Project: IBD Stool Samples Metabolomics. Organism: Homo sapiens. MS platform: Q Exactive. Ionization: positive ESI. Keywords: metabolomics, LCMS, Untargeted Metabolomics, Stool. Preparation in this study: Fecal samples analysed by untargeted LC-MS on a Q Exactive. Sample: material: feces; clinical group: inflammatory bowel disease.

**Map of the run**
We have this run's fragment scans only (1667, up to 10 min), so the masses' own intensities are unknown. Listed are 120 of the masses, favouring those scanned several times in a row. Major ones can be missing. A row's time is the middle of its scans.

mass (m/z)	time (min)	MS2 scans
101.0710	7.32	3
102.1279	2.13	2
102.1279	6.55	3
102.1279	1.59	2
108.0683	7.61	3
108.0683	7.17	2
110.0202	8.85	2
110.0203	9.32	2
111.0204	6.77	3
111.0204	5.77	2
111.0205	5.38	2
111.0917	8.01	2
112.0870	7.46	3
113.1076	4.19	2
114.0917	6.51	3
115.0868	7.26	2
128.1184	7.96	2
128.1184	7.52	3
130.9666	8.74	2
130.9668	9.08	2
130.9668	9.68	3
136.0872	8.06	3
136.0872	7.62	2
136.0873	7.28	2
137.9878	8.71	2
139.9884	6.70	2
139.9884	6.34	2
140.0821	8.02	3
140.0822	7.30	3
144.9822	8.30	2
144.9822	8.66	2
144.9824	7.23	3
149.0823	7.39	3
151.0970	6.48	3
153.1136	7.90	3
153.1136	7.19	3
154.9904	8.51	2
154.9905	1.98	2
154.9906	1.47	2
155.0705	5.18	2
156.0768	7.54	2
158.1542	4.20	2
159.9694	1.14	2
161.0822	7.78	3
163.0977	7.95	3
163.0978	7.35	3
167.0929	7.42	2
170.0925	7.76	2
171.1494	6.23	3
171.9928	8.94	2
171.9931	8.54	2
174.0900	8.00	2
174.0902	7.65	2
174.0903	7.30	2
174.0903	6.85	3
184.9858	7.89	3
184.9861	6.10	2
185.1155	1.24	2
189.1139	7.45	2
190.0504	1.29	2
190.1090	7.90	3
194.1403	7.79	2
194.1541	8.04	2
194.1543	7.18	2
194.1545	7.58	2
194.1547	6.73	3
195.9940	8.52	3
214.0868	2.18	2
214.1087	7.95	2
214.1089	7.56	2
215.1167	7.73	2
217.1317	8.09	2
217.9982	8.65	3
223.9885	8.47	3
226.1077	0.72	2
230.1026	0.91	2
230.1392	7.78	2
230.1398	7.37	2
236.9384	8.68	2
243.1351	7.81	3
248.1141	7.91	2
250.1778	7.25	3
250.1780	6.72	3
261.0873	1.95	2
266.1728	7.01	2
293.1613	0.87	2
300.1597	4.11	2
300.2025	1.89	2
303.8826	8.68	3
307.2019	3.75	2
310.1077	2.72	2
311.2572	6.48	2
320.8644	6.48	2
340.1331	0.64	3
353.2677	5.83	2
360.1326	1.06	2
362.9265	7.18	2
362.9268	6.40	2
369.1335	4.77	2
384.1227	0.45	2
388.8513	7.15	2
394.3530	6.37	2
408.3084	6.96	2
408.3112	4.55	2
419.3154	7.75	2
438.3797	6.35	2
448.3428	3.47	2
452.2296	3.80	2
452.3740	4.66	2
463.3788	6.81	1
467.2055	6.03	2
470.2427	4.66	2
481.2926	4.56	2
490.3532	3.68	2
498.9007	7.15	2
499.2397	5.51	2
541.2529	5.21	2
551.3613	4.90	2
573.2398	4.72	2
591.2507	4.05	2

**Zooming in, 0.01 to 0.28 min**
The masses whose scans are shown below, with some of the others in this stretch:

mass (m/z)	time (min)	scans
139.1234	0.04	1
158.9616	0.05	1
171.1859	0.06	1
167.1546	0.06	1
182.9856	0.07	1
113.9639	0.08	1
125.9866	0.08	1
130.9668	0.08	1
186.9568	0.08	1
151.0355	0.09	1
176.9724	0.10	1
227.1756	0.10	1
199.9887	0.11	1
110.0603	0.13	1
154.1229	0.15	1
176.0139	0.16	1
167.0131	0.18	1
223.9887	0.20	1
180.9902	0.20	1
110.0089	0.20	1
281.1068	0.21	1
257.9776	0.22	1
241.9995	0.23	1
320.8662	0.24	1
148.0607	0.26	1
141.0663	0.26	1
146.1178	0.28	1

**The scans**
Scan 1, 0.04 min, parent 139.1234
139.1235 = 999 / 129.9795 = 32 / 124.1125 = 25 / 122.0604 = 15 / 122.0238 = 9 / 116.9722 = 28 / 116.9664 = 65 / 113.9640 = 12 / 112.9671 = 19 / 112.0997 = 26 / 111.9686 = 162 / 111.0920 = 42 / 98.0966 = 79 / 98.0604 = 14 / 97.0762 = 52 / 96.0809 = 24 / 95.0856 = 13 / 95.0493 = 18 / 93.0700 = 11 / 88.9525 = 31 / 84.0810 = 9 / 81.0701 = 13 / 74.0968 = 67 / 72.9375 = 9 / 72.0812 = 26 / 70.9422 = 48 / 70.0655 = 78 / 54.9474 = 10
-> Tentative composition C8H15N2+. This spectrum alone may not be enough to confirm it.

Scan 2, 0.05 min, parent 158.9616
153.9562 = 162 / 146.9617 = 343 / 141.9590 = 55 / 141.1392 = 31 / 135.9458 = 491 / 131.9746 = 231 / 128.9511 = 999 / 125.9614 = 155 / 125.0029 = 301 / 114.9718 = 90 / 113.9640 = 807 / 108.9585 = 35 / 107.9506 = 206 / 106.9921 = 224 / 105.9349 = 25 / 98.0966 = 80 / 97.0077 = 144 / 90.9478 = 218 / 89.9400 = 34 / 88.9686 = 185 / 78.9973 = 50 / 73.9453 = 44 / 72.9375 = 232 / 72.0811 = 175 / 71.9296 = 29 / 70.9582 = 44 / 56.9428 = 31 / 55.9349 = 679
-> Reads as salt cluster ion. (p = 0.80)

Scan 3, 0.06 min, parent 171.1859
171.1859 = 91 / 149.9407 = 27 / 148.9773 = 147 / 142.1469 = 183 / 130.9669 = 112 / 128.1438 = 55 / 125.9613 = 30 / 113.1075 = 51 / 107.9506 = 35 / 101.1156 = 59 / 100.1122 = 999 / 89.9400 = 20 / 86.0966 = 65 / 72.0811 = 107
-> Ion C10H23N2+, likely [M+H]+ of C10H22N2; structure open. (p = 0.88).
Possible structures for C10H22N2 [M+H]+ (probability):
  N,N,N',N'-tetraethylethene-1,2-diamine, CCN(C=CN(CC)CC)CC: 0.17
  something else: 0.83

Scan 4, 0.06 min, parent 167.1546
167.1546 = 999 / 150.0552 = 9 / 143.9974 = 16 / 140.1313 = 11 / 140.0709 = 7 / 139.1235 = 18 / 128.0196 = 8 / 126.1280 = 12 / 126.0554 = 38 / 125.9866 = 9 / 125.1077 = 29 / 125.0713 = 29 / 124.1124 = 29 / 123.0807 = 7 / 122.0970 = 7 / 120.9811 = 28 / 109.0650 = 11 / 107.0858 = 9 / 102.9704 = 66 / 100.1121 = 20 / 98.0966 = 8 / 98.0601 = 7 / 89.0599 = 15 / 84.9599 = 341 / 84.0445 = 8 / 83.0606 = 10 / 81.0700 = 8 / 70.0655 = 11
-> Tentative composition C10H19N2+. This spectrum alone may not be enough to confirm it.

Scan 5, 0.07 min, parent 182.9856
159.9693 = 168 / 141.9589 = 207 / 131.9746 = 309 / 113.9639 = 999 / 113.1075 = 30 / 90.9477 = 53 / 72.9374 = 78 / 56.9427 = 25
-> Reads as inorganic or metal-containing ion. (p = 0.80)

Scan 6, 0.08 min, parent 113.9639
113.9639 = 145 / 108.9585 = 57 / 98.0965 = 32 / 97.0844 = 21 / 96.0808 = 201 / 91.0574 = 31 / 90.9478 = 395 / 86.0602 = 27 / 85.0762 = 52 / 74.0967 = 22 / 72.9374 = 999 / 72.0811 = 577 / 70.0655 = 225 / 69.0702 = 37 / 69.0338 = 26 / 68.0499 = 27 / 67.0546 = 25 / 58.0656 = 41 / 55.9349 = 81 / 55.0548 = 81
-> Probably not a sample metabolite as such: iron adduct ion, FeC2H4NO+. A better scan would help confirm this. (p = 0.95)

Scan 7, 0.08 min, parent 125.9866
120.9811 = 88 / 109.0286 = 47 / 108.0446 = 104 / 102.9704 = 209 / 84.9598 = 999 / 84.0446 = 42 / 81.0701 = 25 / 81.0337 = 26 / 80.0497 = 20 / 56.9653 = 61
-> Probably not a sample metabolite as such: calcium adduct ion, CaC3H4NO2+. (p = 0.65)

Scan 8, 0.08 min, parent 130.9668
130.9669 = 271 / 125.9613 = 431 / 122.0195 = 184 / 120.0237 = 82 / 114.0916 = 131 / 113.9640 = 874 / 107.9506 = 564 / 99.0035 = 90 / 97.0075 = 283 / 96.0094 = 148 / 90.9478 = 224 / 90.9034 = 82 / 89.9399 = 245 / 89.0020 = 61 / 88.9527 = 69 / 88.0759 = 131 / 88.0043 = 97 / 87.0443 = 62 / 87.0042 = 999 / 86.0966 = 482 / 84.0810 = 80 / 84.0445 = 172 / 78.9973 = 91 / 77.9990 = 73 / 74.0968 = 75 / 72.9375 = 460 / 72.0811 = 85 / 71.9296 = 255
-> Probably not a sample metabolite as such: iron adduct ion, FeC2H5NO2+. (p = 0.97)

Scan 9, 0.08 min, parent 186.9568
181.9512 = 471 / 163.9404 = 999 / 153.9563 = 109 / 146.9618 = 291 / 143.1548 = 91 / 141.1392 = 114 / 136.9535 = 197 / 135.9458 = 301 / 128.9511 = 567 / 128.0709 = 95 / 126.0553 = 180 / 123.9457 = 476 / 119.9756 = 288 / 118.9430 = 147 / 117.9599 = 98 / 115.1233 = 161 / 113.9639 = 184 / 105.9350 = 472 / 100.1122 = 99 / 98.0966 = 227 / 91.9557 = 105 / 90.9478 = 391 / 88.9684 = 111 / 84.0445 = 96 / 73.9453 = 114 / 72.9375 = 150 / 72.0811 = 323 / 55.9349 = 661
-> Reads as inorganic or metal-containing ion. (p = 0.80)

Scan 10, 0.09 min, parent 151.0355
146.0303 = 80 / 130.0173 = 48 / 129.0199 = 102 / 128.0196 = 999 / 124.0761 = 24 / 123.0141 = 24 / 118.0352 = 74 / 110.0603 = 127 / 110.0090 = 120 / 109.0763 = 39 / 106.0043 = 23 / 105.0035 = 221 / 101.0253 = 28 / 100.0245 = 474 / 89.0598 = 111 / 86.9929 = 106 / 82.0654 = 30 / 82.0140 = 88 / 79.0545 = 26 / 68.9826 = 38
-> Probably not a sample metabolite as such: magnesium adduct ion, MgC5H7N2O2+. (p = 0.79)

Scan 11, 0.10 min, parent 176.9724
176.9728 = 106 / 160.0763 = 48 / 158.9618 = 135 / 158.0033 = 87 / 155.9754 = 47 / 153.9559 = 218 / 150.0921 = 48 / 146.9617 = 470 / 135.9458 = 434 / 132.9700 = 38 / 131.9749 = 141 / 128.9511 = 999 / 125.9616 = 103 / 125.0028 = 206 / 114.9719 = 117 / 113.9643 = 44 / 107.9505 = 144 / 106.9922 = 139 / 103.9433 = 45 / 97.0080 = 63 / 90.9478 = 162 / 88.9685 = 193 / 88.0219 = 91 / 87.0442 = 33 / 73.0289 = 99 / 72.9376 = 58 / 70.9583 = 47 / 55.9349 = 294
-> Reads as inorganic or metal-containing ion. (p = 0.80)

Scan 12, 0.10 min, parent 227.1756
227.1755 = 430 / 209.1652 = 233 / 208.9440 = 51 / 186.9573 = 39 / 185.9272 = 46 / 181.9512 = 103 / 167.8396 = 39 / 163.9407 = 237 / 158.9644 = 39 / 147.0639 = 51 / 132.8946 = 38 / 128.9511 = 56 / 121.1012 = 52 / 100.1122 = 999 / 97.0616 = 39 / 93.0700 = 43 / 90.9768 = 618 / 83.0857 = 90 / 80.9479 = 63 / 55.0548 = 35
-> Tentative composition C12H23N2O2+. (p = 0.81).
Possible structures for C12H22N2O2 [M+H]+ (probability):
  1,8-diazacyclotetradecane-2,7-dione, O=C1CCCCC(=O)NCCCCCCN1: 0.24
  something else: 0.76

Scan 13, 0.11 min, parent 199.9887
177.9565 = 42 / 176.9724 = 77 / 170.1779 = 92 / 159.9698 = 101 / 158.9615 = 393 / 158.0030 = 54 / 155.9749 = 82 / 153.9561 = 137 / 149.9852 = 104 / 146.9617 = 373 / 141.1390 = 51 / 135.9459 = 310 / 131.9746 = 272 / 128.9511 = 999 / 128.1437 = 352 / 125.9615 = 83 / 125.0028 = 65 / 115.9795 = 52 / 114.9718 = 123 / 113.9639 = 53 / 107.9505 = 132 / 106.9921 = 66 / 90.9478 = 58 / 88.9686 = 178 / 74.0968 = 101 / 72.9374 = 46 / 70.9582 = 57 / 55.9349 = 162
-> Reads as inorganic or metal-containing ion. (p = 0.80)

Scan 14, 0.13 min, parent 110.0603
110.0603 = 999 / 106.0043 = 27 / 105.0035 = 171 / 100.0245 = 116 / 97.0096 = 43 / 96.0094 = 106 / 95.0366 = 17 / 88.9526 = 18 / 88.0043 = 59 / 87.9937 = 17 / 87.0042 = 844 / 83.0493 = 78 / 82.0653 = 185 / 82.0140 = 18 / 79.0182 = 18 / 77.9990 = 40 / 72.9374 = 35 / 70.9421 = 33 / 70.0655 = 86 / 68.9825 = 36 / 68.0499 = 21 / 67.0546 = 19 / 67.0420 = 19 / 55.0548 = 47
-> Tentative composition C6H8NO+. A better scan would help confirm this. Much of the strong signal is not assigned to this ion.

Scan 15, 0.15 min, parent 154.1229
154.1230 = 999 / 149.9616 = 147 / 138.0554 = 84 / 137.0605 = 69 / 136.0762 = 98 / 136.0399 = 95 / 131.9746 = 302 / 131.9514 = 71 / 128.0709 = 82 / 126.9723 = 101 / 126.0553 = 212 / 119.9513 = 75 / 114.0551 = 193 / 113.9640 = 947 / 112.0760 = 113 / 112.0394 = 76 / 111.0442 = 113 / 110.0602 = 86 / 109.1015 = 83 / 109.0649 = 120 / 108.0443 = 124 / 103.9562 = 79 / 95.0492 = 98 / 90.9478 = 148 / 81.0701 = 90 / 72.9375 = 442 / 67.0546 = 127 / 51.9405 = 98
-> Tentative composition C9H16NO+. A better scan would help confirm this. Much of the strong signal is not assigned to this ion.

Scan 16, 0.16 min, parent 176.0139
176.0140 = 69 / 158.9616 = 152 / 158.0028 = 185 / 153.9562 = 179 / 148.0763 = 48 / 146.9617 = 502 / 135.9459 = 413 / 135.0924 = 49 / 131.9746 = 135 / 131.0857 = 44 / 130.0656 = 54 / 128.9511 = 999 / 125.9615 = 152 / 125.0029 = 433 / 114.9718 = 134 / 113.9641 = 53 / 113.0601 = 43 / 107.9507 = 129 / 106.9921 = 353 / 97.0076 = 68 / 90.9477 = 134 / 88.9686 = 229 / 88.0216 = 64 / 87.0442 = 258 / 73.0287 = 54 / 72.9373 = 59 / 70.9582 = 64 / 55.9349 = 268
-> Reads as inorganic or metal-containing ion. (p = 0.80)

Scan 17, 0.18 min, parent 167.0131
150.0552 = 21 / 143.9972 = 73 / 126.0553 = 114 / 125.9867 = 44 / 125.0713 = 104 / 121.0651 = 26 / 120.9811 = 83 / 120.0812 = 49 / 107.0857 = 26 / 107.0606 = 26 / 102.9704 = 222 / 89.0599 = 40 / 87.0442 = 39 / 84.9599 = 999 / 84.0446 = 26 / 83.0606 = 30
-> Probably not a sample metabolite as such: calcium adduct ion, CaC5H7N2O2+. (p = 0.65)

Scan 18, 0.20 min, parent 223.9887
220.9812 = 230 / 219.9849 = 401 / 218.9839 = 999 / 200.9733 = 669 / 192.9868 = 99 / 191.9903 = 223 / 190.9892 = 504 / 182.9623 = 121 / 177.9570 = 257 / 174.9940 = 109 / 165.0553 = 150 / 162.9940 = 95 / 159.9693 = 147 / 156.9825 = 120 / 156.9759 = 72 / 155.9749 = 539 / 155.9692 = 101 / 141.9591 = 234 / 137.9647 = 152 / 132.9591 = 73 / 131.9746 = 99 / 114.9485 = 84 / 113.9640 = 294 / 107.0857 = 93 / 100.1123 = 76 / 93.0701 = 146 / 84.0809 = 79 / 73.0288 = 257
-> Reads as inorganic or metal-containing ion. (p = 0.65)

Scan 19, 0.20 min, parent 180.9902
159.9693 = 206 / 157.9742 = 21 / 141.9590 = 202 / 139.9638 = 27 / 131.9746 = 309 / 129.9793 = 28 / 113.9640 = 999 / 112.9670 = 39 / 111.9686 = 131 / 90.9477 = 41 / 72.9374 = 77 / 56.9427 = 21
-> Reads as inorganic or metal-containing ion. (p = 0.80)

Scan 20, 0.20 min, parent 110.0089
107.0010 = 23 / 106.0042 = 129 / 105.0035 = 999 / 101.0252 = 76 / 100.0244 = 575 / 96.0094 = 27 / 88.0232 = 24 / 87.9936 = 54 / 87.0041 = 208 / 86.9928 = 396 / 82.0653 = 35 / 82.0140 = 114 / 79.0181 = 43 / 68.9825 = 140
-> Probably not a sample metabolite as such: magnesium adduct ion, MgC3H4NO2+. (p = 0.96)

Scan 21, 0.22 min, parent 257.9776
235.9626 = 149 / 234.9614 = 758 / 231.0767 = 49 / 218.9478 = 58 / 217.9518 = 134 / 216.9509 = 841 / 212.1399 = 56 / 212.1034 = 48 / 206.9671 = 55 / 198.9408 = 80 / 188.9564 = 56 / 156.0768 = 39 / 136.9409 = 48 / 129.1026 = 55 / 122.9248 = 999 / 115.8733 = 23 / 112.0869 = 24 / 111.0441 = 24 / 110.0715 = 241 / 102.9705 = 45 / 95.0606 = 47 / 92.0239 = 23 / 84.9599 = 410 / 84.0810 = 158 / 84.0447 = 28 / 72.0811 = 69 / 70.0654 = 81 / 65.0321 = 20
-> Reads as inorganic or metal-containing ion. (p = 0.80)

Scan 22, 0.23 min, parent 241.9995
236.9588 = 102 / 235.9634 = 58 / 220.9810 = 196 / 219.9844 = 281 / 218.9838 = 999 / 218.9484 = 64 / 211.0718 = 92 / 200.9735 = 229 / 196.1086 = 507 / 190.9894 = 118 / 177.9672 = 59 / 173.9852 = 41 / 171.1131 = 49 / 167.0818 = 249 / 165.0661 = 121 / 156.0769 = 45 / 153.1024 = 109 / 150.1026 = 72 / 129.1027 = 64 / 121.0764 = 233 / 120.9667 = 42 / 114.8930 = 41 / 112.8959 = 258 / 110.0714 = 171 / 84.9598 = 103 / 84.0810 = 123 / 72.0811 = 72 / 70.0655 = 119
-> Reads as inorganic or metal-containing ion. A better scan would help confirm this. (p = 0.77)

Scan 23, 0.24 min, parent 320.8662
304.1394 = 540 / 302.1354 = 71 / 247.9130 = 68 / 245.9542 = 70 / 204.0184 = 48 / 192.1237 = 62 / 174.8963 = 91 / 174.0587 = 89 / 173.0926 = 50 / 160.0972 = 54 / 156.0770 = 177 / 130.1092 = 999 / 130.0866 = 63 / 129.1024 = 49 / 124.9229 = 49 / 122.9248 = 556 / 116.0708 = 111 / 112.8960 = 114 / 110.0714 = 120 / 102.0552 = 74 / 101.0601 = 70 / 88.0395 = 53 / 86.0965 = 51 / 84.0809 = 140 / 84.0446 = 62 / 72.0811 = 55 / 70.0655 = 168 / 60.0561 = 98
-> Reads as inorganic or metal-containing ion. A better scan would help confirm this. (p = 0.65)

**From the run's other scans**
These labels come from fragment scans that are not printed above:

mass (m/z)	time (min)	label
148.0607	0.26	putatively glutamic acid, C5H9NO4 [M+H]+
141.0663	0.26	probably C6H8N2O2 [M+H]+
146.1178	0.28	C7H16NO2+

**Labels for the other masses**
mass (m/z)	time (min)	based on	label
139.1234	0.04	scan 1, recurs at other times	tentatively C8H15N2+ (perhaps background, or a peak's tail)
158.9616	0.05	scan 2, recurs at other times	probably a salt cluster ion (perhaps background, or a peak's tail)
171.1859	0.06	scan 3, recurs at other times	probably C10H22N2 [M+H]+ (perhaps background, or a peak's tail)
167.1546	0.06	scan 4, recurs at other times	tentatively C10H19N2+ (perhaps background, or a peak's tail)
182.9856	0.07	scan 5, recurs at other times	probably an inorganic or metal-containing ion (perhaps background, or a peak's tail)
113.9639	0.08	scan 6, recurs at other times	probably an iron adduct ion (perhaps background, or a peak's tail)
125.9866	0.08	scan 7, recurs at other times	probably a calcium adduct ion (perhaps background, or a peak's tail)
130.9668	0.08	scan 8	probably an iron adduct ion
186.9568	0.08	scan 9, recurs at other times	probably an inorganic or metal-containing ion (perhaps background, or a peak's tail)
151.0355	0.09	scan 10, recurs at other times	probably a magnesium adduct ion (perhaps background, or a peak's tail)
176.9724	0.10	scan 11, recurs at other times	probably an inorganic or metal-containing ion (perhaps background, or a peak's tail)
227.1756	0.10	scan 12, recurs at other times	tentatively C12H23N2O2+ (perhaps background, or a peak's tail)
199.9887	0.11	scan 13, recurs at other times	probably an inorganic or metal-containing ion (perhaps background, or a peak's tail)
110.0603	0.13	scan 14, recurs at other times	tentatively C6H8NO+ (the spectrum may be mixed) (perhaps background, or a peak's tail)
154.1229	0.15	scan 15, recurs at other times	tentatively C9H16NO+ (the spectrum may be mixed) (perhaps background, or a peak's tail)
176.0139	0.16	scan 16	probably an inorganic or metal-containing ion
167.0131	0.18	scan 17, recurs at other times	probably a calcium adduct ion (perhaps background, or a peak's tail)
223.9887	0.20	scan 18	probably an inorganic or metal-containing ion
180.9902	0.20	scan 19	probably an inorganic or metal-containing ion
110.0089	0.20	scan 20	probably a magnesium adduct ion
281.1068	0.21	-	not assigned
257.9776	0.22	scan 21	probably an inorganic or metal-containing ion
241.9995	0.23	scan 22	probably an inorganic or metal-containing ion
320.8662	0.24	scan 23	probably an inorganic or metal-containing ion